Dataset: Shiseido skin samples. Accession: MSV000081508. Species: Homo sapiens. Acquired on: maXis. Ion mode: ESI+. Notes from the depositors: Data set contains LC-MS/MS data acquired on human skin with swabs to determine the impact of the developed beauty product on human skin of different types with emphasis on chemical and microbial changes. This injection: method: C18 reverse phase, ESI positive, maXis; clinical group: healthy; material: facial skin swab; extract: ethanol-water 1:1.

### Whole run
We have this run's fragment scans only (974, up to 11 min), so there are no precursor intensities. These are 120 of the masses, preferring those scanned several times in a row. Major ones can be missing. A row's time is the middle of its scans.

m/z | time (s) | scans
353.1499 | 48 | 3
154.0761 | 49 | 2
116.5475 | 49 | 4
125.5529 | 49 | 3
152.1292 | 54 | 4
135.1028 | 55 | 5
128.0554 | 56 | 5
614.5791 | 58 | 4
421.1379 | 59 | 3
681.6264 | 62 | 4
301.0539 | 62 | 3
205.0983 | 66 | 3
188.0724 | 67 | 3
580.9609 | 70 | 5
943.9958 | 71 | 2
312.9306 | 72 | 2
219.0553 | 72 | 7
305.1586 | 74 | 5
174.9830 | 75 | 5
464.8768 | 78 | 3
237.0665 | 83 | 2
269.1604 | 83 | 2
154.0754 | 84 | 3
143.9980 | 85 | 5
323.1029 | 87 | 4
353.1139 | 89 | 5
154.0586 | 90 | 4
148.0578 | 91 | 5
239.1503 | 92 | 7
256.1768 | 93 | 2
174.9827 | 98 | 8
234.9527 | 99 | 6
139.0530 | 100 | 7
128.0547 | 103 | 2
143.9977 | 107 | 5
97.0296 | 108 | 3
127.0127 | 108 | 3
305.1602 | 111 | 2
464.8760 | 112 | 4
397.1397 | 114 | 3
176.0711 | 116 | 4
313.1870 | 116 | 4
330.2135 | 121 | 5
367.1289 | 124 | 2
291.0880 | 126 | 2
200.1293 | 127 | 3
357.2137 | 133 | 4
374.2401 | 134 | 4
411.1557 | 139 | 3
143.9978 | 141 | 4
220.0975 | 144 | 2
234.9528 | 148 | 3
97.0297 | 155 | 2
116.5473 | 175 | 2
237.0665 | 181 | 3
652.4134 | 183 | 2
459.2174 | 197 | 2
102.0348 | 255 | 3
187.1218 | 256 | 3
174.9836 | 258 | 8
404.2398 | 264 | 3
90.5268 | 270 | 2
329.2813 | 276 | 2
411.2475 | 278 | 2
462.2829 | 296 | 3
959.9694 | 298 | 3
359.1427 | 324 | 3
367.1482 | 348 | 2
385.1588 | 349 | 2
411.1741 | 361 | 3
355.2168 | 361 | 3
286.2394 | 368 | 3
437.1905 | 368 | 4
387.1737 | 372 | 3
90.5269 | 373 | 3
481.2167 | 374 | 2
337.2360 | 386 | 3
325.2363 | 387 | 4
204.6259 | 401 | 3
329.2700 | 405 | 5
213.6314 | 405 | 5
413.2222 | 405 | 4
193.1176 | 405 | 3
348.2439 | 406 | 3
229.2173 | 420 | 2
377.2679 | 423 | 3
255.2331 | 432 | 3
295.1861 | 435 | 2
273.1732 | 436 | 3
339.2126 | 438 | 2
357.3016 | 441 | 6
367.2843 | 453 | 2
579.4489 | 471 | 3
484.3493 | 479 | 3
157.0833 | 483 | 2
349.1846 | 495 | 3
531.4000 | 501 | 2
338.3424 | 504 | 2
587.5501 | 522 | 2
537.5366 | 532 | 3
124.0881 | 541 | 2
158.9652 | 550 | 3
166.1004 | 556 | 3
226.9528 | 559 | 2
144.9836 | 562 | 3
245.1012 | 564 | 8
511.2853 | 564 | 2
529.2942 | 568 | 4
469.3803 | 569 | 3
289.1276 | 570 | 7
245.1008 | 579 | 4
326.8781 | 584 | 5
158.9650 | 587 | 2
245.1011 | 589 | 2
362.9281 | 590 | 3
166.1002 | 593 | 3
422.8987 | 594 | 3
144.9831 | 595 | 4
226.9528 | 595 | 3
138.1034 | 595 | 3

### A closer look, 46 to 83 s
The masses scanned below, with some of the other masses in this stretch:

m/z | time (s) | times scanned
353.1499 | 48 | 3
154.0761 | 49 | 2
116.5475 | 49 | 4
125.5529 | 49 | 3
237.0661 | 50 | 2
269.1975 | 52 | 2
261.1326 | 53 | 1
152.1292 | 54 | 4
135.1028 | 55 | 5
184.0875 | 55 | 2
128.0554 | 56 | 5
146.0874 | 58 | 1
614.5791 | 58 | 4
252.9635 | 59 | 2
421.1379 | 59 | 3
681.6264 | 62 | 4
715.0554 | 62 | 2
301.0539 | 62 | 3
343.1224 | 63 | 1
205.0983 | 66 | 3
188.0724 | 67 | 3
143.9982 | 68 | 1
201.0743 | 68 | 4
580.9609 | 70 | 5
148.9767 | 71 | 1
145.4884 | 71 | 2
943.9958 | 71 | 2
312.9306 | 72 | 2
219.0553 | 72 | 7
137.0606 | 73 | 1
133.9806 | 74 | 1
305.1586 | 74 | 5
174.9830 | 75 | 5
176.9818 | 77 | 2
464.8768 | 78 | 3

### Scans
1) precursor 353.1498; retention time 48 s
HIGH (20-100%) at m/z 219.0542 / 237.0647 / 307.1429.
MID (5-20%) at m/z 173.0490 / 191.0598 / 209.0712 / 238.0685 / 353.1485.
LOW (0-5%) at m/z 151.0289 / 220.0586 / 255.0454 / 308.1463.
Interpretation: Best ion formula, uncertain: C20H21N2O4+. A better scan would help confirm this.
Peak formulas, by exact mass:
  191.0598 C13H7N2+
  209.0712 C13H9N2O+
  237.0647 C14H9N2O2+
  307.1429 C19H19N2O2+ (CH2O2 lost)
  353.1485 C20H21N2O4+ precursor

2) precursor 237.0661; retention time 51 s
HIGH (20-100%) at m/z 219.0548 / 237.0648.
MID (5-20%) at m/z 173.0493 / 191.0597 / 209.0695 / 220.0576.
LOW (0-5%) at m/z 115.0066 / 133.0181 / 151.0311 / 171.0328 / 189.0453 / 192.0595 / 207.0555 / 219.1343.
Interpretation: Best ion formula, uncertain: C14H9N2O2+. A better scan would help confirm this.
Peak formulas, by exact mass:
  191.0597 C13H7N2+ (CH2O2 lost)
  207.0555 C13H7N2O+ (CH2O lost)
  209.0695 C13H9N2O+ (CO lost)
  237.0648 C14H9N2O2+ precursor

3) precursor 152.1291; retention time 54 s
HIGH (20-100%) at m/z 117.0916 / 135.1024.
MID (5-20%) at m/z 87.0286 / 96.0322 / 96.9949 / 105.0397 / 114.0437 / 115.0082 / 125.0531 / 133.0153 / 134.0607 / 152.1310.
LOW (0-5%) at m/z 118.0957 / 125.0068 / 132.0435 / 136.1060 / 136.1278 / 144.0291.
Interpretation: Likely formula C6H14O3 ([M+NH4]+, ion C6H18NO3+). A better scan would help confirm this.
Possible structures for C6H14O3 [M+NH4]+ (probability):
  12% 1,1'-oxydi-2-propanol, CC(O)COCC(C)O
  9% 2-(2-Ethoxyethoxy)ethanol, CCOCCOCCO
  79% none of these
Peak formulas, by exact mass:
  117.0916 C6H13O2+ (H2O + NH3 lost)
  135.1024 C6H15O3+ (NH3 lost)

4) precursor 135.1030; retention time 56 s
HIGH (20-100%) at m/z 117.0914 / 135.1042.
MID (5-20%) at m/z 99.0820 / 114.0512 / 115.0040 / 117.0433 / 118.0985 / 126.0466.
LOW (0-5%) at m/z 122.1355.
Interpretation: Appears at about the same time as scan 3, and the two masses fit one molecule, C6H14O3, as [M+NH4]+ there and [M+H]+ here. So this ion is probably C6H15O3+.
Peak formulas, by exact mass:
  99.0820 C6H11O+ (2 H2O lost)
  117.0914 C6H13O2+ (H2O lost)

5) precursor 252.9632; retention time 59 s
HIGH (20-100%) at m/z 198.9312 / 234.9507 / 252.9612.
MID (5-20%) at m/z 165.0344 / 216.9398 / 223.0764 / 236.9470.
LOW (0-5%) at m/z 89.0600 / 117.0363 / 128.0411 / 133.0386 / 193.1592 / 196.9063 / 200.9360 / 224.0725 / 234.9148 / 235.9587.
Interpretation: Likely inorganic or metal-containing ion.

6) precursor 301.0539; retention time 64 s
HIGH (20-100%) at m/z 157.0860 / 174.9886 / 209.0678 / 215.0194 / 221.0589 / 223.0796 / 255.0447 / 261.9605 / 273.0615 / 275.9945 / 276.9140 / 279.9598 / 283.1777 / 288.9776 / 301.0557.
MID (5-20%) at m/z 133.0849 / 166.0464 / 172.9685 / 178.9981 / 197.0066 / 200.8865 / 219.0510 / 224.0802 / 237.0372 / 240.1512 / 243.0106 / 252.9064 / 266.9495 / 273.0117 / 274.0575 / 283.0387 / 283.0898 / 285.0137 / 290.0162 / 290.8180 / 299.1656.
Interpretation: Candidate ion formulas, none certain: C10H13ClF3N2O3+, score 0.28. Mass differences fit CO to 273.0615, CH2O2 + H2O to 237.0372.

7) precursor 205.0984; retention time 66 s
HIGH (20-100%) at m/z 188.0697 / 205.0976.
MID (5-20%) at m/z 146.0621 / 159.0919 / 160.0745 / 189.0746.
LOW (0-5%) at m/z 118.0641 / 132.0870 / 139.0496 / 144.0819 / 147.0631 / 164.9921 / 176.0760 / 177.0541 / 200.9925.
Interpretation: [M+H]+ of C11H12N2O2, probably Tryptophan, NC(Cc1c[nH]c2ccccc12)C(=O)O.
Possible structures for C11H12N2O2 [M+H]+ (probability):
  81% Tryptophan, NC(Cc1c[nH]c2ccccc12)C(=O)O
  19% none of these
Peak formulas, by exact mass:
  139.0496 C6H7N2O2+ (C5H6 lost)
  159.0919 C10H11N2+ tryptophan immonium
  160.0745 C10H10NO+ (CH3NO lost)
  188.0697 C11H10NO2+ (NH3 lost)
  205.0976 C11H13N2O2+ precursor

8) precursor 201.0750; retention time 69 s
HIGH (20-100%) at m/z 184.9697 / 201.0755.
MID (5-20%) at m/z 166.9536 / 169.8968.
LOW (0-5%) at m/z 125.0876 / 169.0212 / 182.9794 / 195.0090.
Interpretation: Likely inorganic or metal-containing ion.

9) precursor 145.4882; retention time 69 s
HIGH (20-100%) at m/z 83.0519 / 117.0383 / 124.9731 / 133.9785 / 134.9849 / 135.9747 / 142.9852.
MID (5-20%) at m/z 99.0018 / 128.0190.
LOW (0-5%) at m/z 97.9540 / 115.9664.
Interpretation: Likely inorganic or metal-containing ion.

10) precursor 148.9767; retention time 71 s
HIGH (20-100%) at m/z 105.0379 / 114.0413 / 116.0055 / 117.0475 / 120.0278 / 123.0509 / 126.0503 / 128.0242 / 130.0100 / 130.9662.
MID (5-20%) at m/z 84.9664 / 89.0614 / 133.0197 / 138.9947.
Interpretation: Mass differences fit H2O to 130.9662.

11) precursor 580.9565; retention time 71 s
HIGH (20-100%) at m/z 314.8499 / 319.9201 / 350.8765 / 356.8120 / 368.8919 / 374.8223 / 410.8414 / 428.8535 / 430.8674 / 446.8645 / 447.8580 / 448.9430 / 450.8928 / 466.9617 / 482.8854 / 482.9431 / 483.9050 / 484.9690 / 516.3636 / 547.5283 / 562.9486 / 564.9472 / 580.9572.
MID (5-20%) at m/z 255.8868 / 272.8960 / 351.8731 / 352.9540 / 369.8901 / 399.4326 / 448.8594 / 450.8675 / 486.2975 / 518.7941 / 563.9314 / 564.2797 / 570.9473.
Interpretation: Mass differences fit NH3 to 563.9314, H2O to 562.9486.

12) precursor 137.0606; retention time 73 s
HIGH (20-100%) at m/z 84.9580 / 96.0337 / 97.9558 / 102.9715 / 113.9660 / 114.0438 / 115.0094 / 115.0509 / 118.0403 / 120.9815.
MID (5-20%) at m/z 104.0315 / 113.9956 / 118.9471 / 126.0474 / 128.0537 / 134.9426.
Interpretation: The ion is C8H9O2+. A better scan would help confirm this. Much of the strong signal is not assigned to this ion.

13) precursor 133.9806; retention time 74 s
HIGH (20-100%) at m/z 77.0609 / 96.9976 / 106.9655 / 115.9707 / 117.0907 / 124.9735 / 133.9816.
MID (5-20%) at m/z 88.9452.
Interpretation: Likely inorganic or metal-containing ion. A better scan would help confirm this.

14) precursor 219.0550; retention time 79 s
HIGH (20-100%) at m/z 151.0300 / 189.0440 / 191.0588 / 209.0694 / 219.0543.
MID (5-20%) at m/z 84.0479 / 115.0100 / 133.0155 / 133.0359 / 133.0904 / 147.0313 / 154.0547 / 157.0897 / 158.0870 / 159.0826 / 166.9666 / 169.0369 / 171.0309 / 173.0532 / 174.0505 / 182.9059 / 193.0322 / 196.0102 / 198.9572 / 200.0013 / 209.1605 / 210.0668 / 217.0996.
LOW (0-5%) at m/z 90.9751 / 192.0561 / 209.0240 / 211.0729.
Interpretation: Best ion formula, uncertain: C14H7N2O+. Another ion of the same compound would help confirm this.

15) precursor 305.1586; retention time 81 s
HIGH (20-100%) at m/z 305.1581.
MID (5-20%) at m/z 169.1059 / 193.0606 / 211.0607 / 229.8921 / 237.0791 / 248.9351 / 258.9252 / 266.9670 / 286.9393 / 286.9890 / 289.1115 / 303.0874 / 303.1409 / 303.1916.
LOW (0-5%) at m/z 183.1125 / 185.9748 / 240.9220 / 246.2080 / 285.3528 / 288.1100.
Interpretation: Best ion formula, uncertain: C12H26NaO7+. Another ion of the same compound would help confirm this.

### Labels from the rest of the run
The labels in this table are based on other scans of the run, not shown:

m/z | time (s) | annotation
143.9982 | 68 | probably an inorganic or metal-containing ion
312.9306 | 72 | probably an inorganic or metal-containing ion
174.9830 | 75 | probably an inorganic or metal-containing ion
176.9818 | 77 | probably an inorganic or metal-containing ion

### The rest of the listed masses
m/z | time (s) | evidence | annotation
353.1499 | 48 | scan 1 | tentatively C20H21N2O4+
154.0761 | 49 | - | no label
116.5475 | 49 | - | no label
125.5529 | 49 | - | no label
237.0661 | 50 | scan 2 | tentatively C14H9N2O2+
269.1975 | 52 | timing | probably [2M+H]+ of the molecule that gives 135.1028 (C6H14O3)
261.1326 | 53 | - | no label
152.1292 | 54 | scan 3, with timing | probably [M+NH4]+ of the molecule that gives 135.1028 (C6H14O3)
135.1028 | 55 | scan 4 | probably C6H14O3 [M+H]+
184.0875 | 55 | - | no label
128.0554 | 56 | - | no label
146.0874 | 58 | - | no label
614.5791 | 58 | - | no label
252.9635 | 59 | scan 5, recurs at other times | probably an inorganic or metal-containing ion (perhaps background, or a peak's tail)
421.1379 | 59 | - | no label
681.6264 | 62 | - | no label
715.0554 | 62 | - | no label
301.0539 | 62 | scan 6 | no label
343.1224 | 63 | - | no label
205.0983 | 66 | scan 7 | likely Tryptophan, C11H12N2O2 [M+H]+
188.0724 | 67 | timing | probably [M+H-NH3]+ of the molecule that gives 205.0983 (likely Tryptophan)
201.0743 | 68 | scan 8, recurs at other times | probably an inorganic or metal-containing ion (perhaps background, or a peak's tail)
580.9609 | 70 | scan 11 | no label
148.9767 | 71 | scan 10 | no label
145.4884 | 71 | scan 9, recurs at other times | probably an inorganic or metal-containing ion (perhaps background, or a peak's tail)
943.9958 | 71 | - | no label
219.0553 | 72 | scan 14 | tentatively C14H7N2O+
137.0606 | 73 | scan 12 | probably C8H9O2+ (the spectrum may be mixed)
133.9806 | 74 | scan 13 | probably an inorganic or metal-containing ion
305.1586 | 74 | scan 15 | tentatively C12H26NaO7+
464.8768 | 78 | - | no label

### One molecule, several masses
- At 55 s, 3 masses probably come from one molecule, C6H14O3: 135.1028 [M+H]+, 152.1292 [M+NH4]+ and 269.1975 [2M+H]+.
- At 66 s, 2 masses probably come from one molecule, likely Tryptophan (C11H12N2O2): 205.0983 [M+H]+ and 188.0724 [M+H-NH3]+.